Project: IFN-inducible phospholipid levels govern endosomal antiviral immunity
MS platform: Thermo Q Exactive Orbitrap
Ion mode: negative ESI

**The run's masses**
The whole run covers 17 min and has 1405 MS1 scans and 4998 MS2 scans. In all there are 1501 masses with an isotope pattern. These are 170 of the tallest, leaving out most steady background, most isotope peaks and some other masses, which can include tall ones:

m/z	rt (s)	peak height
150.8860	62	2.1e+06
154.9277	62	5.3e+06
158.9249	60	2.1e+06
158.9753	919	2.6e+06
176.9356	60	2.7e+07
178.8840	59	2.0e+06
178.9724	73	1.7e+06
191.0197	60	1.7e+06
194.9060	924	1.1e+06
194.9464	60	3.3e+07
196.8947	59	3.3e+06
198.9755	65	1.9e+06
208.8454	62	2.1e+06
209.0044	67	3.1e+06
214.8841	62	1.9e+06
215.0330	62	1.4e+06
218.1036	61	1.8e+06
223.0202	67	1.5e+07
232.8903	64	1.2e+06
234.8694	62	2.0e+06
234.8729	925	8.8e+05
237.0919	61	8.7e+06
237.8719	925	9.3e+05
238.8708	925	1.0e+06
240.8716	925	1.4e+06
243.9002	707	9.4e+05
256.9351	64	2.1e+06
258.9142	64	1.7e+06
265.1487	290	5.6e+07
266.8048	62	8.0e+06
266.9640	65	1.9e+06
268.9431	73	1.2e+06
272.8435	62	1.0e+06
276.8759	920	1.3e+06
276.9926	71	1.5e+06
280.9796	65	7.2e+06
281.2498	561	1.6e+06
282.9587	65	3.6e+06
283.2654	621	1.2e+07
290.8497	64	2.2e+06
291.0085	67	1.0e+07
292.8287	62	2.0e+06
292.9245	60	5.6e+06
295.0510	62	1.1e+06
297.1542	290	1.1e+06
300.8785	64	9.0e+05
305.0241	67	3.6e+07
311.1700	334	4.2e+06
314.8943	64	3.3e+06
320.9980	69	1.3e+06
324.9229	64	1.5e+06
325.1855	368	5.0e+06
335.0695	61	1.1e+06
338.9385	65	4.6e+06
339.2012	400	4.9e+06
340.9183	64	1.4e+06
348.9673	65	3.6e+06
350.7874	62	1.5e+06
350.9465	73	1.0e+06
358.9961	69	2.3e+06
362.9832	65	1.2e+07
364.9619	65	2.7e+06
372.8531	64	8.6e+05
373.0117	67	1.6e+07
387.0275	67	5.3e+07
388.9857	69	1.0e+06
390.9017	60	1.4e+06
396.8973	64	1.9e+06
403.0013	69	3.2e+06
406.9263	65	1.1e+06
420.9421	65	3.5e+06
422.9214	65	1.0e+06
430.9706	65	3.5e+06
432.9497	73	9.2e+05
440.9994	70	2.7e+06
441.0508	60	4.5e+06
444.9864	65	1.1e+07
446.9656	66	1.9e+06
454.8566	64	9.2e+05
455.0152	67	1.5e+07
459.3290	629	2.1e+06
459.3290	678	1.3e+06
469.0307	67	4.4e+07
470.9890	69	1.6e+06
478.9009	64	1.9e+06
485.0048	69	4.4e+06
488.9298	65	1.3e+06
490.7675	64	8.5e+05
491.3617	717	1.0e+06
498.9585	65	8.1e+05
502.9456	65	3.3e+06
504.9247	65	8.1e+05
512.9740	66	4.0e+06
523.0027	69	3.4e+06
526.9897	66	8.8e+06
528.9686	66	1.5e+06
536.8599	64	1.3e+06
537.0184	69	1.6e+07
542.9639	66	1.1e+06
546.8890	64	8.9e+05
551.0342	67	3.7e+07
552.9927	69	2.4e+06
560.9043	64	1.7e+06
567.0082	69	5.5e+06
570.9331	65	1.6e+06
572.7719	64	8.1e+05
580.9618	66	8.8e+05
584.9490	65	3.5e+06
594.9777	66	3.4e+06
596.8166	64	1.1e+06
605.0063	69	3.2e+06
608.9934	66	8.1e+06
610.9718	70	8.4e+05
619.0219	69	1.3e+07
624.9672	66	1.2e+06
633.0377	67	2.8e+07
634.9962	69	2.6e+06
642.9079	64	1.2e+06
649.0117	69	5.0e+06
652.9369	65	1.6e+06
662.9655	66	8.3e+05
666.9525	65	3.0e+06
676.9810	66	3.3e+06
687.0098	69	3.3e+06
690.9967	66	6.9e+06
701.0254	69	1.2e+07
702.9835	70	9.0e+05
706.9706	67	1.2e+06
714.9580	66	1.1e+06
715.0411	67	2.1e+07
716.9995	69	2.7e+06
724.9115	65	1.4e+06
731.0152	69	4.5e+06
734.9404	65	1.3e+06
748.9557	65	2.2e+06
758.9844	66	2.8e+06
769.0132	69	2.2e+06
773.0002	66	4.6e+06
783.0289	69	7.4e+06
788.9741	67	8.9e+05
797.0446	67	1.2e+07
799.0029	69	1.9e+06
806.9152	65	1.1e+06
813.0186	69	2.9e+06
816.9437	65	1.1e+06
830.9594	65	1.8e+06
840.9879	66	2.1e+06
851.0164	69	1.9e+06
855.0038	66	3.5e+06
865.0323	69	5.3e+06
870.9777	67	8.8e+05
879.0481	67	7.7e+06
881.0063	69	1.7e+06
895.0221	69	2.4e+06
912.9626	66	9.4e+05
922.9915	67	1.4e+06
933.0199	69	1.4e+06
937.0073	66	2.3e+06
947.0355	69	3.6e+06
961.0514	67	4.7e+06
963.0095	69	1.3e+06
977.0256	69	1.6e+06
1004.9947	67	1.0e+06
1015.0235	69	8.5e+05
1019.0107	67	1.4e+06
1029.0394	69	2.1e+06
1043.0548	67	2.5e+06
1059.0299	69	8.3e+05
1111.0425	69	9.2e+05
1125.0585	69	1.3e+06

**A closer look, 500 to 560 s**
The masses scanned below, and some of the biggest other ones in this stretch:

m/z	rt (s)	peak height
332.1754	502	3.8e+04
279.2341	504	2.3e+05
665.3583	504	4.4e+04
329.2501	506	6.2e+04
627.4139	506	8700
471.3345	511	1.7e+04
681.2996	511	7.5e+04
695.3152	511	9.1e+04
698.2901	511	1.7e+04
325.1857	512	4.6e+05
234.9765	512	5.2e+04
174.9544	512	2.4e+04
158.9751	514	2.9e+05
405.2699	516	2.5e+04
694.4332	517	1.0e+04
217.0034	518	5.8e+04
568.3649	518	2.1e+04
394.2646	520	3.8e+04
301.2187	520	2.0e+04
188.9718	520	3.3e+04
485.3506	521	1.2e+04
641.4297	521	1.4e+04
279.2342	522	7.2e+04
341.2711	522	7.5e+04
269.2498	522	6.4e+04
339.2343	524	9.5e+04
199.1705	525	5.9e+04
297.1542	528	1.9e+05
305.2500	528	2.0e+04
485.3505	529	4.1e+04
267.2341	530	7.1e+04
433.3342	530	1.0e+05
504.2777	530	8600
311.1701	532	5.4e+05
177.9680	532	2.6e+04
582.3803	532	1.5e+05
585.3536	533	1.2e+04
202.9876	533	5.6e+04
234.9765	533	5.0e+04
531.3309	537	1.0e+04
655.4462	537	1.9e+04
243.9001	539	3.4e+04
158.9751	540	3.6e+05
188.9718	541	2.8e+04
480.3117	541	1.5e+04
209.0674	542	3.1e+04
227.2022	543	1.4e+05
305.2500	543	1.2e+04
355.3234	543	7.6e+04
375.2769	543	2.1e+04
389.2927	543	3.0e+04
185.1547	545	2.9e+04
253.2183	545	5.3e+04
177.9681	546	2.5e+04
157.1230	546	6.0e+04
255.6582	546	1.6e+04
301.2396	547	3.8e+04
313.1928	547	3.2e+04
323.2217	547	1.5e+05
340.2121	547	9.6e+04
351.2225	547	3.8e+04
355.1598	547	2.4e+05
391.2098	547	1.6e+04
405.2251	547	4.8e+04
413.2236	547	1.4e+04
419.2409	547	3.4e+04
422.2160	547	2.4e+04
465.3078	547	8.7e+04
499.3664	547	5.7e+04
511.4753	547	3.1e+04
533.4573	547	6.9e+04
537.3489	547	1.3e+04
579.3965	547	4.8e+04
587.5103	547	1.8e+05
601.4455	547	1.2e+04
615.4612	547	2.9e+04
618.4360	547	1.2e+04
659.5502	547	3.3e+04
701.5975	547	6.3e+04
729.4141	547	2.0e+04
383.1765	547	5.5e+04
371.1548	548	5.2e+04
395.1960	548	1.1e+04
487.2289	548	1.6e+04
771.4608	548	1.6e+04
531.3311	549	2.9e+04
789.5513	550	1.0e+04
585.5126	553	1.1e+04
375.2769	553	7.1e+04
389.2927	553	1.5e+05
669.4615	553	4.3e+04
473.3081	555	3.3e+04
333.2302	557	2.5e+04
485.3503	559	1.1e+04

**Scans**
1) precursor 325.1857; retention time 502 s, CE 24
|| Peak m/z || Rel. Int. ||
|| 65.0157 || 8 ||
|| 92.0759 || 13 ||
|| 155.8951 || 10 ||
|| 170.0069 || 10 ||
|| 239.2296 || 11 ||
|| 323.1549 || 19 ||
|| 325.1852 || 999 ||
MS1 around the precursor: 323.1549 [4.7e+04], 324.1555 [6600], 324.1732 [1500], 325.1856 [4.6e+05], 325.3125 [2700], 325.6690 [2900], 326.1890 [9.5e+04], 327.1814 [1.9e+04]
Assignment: Tentative composition C18H29O3S-. A better scan would help confirm this.

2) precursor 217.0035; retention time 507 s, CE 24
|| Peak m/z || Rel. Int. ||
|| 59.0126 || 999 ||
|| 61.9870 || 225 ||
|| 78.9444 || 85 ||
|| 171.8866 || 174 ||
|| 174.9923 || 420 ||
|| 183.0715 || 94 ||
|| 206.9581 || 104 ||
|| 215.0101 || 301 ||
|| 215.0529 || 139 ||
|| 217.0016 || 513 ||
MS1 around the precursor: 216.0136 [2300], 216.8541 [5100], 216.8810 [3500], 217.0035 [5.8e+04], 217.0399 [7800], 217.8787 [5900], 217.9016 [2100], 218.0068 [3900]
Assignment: Mass differences fit C2H2O to 174.9923.

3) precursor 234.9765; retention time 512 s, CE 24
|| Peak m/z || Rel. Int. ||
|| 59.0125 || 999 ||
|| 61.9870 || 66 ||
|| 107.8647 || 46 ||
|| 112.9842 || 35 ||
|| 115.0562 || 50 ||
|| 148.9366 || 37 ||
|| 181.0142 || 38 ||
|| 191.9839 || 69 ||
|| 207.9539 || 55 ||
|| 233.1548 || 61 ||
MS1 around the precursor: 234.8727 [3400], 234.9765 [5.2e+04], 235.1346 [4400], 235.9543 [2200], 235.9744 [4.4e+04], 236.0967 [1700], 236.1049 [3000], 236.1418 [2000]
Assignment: Formula candidates: C6H4ClN2O6- 0.55.

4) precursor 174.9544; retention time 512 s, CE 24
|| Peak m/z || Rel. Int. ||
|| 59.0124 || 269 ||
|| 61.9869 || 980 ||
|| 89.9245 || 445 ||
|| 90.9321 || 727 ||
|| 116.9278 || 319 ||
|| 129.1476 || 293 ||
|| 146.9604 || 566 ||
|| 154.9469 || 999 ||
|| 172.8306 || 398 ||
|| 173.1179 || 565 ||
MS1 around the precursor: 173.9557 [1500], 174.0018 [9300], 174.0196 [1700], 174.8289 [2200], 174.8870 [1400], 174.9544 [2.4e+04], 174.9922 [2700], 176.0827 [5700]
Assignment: Reads as inorganic or metal-containing ion.

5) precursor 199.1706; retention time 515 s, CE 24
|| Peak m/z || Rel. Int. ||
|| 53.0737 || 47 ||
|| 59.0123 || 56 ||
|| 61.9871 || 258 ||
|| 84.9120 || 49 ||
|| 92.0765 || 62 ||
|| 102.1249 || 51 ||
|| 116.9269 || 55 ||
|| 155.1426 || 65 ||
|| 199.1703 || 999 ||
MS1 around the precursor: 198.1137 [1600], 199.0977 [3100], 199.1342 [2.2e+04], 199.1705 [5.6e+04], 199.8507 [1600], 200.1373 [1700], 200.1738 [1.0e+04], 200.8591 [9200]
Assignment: Composition C12H23O2-; not identified further. A better scan would help confirm this.

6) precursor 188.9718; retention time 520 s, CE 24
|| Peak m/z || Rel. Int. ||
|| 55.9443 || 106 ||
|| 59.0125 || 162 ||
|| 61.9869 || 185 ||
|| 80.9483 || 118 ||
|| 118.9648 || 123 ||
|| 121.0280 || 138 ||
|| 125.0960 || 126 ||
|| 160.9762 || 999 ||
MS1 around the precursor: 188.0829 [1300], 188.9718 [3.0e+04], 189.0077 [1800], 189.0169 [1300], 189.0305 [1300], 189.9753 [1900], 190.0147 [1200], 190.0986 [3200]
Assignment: Mass differences fit CO to 160.9762.

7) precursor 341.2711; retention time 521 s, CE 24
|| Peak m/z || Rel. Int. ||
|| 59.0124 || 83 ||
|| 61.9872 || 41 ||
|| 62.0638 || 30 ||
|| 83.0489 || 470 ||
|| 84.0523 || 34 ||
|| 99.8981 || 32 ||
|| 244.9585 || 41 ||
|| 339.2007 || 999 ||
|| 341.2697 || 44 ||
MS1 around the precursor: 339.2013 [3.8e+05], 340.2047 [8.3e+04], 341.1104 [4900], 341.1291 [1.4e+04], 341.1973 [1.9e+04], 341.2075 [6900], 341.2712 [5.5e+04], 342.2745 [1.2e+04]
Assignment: Tentative composition C20H37O4-.

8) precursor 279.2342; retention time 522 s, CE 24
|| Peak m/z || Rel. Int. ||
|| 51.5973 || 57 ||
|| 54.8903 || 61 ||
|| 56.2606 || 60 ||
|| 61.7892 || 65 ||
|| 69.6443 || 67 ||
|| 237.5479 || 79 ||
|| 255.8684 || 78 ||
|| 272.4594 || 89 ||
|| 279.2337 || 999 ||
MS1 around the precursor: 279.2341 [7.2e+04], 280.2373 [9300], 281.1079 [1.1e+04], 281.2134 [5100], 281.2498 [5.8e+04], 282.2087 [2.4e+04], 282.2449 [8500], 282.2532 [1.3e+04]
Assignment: Composition C18H31O2-; not identified further. A better scan would help confirm this.

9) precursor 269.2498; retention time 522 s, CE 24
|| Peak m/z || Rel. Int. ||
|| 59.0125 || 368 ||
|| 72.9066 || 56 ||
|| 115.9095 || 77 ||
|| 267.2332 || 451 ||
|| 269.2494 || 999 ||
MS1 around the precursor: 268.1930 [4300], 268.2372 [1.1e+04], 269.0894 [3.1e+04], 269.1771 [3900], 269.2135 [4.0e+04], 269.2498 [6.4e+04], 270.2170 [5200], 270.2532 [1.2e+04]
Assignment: Composition C17H33O2-; not identified further. The spectrum may be mixed.

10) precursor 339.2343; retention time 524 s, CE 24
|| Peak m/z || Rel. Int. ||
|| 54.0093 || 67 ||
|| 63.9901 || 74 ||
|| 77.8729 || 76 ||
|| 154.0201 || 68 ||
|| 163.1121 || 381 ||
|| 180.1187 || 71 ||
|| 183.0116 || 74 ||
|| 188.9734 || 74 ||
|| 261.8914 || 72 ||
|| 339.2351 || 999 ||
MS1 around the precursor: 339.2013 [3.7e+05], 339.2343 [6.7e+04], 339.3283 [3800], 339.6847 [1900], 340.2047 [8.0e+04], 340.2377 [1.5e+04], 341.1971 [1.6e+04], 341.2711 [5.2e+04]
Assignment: Tentative composition C23H31O2-. A better scan would help confirm this. The spectrum may be mixed.

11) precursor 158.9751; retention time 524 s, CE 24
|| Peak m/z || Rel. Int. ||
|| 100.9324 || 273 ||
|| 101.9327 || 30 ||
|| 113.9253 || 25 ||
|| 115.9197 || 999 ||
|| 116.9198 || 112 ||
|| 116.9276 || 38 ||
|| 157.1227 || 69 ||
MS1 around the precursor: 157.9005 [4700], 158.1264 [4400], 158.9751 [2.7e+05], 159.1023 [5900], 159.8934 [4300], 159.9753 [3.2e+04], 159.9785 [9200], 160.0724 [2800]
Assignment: Reads as inorganic or metal-containing ion.

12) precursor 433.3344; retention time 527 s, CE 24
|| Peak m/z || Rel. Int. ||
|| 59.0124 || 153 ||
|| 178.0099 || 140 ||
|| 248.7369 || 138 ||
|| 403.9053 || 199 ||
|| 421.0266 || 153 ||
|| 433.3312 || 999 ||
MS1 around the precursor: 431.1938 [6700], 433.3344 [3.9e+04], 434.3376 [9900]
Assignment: Tentative composition C27H45O4-. A better scan would help confirm this.

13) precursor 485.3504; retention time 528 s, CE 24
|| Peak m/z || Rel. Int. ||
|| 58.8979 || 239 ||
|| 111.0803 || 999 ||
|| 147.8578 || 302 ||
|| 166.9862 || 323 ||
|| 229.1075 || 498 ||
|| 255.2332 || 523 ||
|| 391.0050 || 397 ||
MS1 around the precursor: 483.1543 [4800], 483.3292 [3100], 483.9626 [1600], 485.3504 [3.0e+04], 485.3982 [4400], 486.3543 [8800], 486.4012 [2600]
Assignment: Composition C27H49O7-; not identified further. A better scan would help confirm this.

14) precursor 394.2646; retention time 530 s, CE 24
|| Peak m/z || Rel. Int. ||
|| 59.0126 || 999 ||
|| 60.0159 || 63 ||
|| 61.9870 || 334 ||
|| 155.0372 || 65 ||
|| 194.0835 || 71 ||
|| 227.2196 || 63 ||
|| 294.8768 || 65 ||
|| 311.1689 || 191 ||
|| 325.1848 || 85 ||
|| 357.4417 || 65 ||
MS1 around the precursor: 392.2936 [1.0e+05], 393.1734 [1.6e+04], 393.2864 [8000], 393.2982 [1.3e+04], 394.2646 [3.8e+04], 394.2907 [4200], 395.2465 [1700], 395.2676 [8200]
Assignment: Formula candidates: C19H40NO5S- 0.27.

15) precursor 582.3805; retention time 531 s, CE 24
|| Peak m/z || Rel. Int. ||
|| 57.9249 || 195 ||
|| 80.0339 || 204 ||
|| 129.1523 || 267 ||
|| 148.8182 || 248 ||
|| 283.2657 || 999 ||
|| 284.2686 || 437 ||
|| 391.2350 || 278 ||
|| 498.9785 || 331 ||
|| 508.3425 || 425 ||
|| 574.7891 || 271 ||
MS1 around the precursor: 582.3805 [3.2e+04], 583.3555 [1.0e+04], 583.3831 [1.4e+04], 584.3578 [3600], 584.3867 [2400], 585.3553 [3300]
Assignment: Assigned product ions: 508.3425 C25H51NO7P-, 283.2657 C18H35O2-. Tentatively the lipid LPC 18:0 (C26H54NO7P, [M+CH3COO]-).

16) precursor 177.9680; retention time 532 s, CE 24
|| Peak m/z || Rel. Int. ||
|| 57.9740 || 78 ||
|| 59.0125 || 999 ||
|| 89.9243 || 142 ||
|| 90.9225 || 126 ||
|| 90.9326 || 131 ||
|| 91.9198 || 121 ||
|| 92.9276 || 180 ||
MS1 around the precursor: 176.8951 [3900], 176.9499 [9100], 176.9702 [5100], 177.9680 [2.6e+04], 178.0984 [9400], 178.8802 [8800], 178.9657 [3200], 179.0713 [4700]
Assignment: Reads as inorganic or metal-containing ion.

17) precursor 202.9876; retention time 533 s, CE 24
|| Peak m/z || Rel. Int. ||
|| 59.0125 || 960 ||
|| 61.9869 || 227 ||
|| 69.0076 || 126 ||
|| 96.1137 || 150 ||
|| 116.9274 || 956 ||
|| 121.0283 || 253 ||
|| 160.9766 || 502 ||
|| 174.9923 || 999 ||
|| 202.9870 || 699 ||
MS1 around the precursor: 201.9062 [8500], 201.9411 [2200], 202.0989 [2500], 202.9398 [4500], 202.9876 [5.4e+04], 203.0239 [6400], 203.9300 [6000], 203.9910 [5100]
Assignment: Mass differences fit CO to 174.9923, C2H2O to 160.9766.

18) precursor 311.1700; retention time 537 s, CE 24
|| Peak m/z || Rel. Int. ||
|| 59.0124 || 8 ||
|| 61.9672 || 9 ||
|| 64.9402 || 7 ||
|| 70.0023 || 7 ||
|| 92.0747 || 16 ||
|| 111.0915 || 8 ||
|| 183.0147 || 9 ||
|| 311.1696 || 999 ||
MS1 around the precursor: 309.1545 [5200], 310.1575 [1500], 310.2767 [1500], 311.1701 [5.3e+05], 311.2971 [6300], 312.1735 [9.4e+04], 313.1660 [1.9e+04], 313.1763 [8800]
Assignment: Tentative composition C17H27O3S-. A better scan would help confirm this.

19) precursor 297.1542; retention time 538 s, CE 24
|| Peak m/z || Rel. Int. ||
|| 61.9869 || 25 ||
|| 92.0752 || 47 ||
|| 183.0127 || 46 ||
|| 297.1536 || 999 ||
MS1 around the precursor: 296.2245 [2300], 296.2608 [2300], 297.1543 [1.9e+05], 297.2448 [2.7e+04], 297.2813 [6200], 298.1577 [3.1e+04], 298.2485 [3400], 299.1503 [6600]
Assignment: Composition C16H25O3S-; not identified further.

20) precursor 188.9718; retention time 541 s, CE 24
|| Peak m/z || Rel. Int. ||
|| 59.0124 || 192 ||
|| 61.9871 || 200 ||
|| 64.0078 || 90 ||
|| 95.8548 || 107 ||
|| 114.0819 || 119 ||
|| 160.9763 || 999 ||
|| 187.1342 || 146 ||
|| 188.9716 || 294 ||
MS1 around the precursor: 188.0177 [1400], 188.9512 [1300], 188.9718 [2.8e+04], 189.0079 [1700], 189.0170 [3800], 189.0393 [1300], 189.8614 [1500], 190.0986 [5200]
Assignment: Reads as inorganic or metal-containing ion. A better scan would help confirm this.

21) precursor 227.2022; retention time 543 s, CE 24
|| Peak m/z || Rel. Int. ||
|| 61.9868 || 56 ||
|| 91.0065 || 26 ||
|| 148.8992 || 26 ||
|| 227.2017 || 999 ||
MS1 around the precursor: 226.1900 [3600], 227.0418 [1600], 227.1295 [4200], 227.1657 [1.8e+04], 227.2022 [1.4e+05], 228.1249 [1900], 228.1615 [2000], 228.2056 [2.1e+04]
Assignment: Composition C14H27O2-; not identified further. A better scan would help confirm this.

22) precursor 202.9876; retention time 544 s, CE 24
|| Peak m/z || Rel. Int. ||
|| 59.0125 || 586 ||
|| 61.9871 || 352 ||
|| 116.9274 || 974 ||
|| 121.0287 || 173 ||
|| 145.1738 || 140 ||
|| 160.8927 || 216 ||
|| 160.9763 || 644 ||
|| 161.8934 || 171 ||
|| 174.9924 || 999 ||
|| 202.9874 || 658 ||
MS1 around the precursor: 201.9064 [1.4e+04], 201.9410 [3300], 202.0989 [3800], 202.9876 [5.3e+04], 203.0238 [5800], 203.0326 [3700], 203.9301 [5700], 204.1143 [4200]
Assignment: Mass differences fit CO to 174.9924, C2H2O to 160.9763.

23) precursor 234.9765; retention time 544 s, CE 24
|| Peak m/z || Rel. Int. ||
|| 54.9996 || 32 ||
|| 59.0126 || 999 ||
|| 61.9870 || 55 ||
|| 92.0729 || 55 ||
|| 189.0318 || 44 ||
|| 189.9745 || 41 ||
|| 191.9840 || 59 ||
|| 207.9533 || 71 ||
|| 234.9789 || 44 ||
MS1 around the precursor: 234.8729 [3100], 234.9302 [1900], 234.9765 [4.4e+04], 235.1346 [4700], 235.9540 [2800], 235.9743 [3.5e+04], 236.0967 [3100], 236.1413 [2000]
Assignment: Formula candidates: C6H4ClN2O6- 0.73.

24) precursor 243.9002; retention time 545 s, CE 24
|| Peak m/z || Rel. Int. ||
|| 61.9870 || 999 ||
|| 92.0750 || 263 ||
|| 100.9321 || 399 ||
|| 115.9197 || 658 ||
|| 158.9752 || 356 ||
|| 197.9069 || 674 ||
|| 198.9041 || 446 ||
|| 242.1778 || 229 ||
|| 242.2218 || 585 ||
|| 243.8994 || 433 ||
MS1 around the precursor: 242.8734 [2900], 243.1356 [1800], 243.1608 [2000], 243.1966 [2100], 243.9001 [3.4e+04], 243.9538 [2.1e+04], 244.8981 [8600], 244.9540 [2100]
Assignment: Reads as inorganic or metal-containing ion.

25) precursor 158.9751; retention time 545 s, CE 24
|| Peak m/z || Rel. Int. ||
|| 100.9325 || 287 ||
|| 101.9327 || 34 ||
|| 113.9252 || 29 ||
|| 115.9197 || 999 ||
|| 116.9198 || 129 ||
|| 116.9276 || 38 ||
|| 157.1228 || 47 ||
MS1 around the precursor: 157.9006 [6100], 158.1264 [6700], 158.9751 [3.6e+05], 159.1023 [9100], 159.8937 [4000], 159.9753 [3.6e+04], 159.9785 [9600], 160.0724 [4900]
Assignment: Reads as inorganic or metal-containing ion.

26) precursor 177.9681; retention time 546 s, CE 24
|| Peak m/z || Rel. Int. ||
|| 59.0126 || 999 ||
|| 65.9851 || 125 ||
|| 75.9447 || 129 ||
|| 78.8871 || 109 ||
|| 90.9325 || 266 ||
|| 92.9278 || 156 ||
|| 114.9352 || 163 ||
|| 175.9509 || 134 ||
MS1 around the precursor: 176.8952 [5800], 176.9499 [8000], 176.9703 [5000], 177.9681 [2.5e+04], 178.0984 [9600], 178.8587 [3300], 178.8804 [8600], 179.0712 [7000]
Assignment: Reads as inorganic or metal-containing ion.

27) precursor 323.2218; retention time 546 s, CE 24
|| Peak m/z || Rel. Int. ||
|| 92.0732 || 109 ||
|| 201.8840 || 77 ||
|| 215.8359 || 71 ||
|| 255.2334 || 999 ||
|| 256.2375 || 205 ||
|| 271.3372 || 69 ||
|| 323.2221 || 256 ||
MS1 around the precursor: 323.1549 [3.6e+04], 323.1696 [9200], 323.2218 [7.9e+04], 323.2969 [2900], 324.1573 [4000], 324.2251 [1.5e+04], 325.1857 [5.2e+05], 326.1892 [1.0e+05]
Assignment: Tentative composition C17H32NaO4-. Another ion of the same compound would help confirm this.

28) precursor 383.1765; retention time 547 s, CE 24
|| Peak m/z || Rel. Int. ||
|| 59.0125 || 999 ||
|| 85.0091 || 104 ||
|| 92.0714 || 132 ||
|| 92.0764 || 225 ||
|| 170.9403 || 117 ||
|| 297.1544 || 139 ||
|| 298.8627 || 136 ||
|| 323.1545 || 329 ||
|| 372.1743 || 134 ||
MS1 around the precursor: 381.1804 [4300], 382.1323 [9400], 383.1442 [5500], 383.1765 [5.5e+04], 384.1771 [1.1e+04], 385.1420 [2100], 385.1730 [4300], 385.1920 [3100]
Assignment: Mass differences fit C2H4O2 to 323.1545.

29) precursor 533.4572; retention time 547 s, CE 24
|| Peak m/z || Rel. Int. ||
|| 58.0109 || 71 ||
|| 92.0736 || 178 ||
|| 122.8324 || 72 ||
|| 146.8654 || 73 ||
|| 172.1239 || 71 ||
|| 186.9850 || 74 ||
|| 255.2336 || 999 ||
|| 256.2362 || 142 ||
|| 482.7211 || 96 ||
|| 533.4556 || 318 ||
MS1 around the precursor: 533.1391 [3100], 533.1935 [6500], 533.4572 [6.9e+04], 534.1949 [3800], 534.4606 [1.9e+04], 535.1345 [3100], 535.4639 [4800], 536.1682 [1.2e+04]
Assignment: Composition C32H62NaO4-; not identified further. Another ion of the same compound would help confirm this.

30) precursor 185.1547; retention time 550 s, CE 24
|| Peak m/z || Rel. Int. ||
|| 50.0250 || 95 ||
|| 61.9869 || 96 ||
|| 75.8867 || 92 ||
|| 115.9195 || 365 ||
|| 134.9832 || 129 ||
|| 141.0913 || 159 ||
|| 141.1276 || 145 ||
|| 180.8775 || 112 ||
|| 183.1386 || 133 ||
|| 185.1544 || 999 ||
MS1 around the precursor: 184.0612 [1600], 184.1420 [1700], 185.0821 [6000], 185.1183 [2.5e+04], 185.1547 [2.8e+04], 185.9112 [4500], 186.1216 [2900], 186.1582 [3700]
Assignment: Peaks explained: 141.1276 C9H17O-, 141.0913 C8H13O2-. Tentative composition C11H21O2-. The spectrum may be mixed.

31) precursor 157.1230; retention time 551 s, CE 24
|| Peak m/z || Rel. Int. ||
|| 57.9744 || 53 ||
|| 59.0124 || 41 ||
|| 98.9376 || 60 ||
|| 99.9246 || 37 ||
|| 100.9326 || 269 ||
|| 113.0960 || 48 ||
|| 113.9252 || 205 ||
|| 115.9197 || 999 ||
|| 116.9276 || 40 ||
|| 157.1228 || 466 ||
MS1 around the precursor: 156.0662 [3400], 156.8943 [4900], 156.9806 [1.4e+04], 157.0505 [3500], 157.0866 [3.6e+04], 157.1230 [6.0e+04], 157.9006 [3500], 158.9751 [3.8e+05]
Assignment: Tentative composition C9H17O2-. Much of the strong signal is not assigned to this ion. The spectrum may be mixed.

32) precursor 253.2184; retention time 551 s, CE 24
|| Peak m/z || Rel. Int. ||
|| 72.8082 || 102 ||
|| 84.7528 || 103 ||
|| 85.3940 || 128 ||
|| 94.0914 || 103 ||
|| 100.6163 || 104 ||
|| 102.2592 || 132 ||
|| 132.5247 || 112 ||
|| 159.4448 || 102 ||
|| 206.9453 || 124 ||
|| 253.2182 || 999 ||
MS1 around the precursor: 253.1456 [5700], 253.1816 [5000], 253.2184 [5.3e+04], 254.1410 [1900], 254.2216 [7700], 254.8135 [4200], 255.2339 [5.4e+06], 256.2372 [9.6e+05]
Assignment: Tentative composition C16H29O2-. A better scan would help confirm this. Much of the strong signal is not assigned to this ion.

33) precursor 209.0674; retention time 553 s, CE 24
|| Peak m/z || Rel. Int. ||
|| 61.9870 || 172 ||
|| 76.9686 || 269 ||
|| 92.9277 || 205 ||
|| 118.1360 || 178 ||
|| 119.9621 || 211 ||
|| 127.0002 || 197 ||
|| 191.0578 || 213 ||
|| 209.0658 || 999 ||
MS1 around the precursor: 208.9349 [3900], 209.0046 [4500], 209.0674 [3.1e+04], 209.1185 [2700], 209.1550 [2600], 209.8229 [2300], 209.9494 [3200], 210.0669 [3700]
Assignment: Reads as inorganic or metal-containing ion. A better scan would help confirm this.

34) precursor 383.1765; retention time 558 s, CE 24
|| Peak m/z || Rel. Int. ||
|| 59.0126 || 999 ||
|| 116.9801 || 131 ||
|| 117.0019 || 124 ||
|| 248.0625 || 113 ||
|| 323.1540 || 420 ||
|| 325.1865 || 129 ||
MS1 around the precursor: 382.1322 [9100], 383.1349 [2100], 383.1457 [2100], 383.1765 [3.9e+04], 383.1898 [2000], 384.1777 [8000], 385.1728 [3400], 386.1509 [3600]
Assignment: Mass differences fit C2H4O2 to 323.1540.

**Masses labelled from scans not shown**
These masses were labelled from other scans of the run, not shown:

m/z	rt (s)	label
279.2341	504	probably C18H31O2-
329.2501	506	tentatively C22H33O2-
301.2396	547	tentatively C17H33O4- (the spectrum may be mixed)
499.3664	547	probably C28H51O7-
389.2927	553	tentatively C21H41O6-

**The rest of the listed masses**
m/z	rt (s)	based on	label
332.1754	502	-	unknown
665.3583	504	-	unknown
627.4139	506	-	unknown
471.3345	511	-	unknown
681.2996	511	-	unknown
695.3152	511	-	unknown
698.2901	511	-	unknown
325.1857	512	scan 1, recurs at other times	tentatively C18H29O3S- (perhaps background, or a peak's tail)
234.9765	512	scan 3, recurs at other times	unknown (perhaps background, or a peak's tail)
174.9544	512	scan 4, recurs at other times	probably an inorganic or metal-containing ion (perhaps background, or a peak's tail)
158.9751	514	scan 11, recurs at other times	probably an inorganic or metal-containing ion (perhaps background, or a peak's tail)
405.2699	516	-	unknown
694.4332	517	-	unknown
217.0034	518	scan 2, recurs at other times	unknown (perhaps background, or a peak's tail)
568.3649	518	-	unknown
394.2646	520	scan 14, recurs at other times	unknown (perhaps background, or a peak's tail)
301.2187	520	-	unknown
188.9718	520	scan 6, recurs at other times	unknown (perhaps background, or a peak's tail)
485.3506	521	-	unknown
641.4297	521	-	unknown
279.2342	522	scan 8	probably C18H31O2-
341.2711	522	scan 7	tentatively C20H37O4-
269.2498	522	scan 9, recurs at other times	probably C17H33O2- (the spectrum may be mixed) (perhaps background, or a peak's tail)
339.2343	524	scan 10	tentatively C23H31O2- (the spectrum may be mixed)
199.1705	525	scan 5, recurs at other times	probably C12H23O2- (perhaps background, or a peak's tail)
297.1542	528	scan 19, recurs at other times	probably C16H25O3S- (perhaps background, or a peak's tail)
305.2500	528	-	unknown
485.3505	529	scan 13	probably C27H49O7-
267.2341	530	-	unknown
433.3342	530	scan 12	tentatively C27H45O4-
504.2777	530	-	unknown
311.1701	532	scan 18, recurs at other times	tentatively C17H27O3S- (perhaps background, or a peak's tail)
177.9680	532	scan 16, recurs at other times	probably an inorganic or metal-containing ion (perhaps background, or a peak's tail)
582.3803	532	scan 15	tentatively LPC 18:0, C26H54NO7P [M+CH3COO]-
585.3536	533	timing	probably [M+NO3]- of the molecule that gives 582.3803 (tentatively LPC 18:0)
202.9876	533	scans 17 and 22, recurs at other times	unknown (perhaps background, or a peak's tail)
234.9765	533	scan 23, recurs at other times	unknown (perhaps background, or a peak's tail)
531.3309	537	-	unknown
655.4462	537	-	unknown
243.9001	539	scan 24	probably an inorganic or metal-containing ion
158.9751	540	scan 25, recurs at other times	probably an inorganic or metal-containing ion (perhaps background, or a peak's tail)
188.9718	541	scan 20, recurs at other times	probably an inorganic or metal-containing ion (perhaps background, or a peak's tail)
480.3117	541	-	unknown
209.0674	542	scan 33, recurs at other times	probably an inorganic or metal-containing ion (perhaps background, or a peak's tail)
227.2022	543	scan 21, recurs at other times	probably C14H27O2- (perhaps background, or a peak's tail)
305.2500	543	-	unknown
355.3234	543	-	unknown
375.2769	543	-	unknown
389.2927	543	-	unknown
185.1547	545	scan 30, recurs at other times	tentatively C11H21O2- (the spectrum may be mixed) (perhaps background, or a peak's tail)
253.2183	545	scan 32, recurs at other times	tentatively C16H29O2- (the spectrum may be mixed) (perhaps background, or a peak's tail)
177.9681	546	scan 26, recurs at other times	probably an inorganic or metal-containing ion (perhaps background, or a peak's tail)
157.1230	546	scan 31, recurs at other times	tentatively C9H17O2- (the spectrum may be mixed) (perhaps background, or a peak's tail)
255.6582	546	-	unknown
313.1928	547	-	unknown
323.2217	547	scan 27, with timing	probably [M-H+HCOONa]- of the molecule that gives 301.2396 (tentatively C16H32O2)
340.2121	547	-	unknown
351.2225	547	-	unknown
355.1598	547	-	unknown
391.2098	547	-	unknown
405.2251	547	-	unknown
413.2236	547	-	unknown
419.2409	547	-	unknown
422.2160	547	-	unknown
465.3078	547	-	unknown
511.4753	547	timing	probably [2M-H]- of the molecule that gives 301.2396 (tentatively C16H32O2)
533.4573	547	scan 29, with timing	probably [2M+Na-2H]- of the molecule that gives 301.2396 (tentatively C16H32O2)
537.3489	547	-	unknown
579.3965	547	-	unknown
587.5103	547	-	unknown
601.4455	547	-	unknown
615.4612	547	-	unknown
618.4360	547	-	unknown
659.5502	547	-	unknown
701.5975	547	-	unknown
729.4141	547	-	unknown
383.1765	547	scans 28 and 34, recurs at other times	unknown (perhaps background, or a peak's tail)
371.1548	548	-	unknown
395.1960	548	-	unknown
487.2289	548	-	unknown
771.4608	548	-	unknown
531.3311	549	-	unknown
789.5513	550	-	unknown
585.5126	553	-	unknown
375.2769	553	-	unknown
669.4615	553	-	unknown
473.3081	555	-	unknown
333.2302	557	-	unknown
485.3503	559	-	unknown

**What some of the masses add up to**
- At 532 s, 2 masses probably come from one molecule, tentatively LPC 18:0 (C26H54NO7P): 582.3803 [M+CH3COO]- and 585.3536 [M+NO3]-.
- At 547 s, 4 masses probably come from one molecule, C16H32O2: 301.2396 [M+HCOO]-, 323.2217 [M-H+HCOONa]-, 511.4753 [2M-H]- and 533.4573 [2M+Na-2H]-.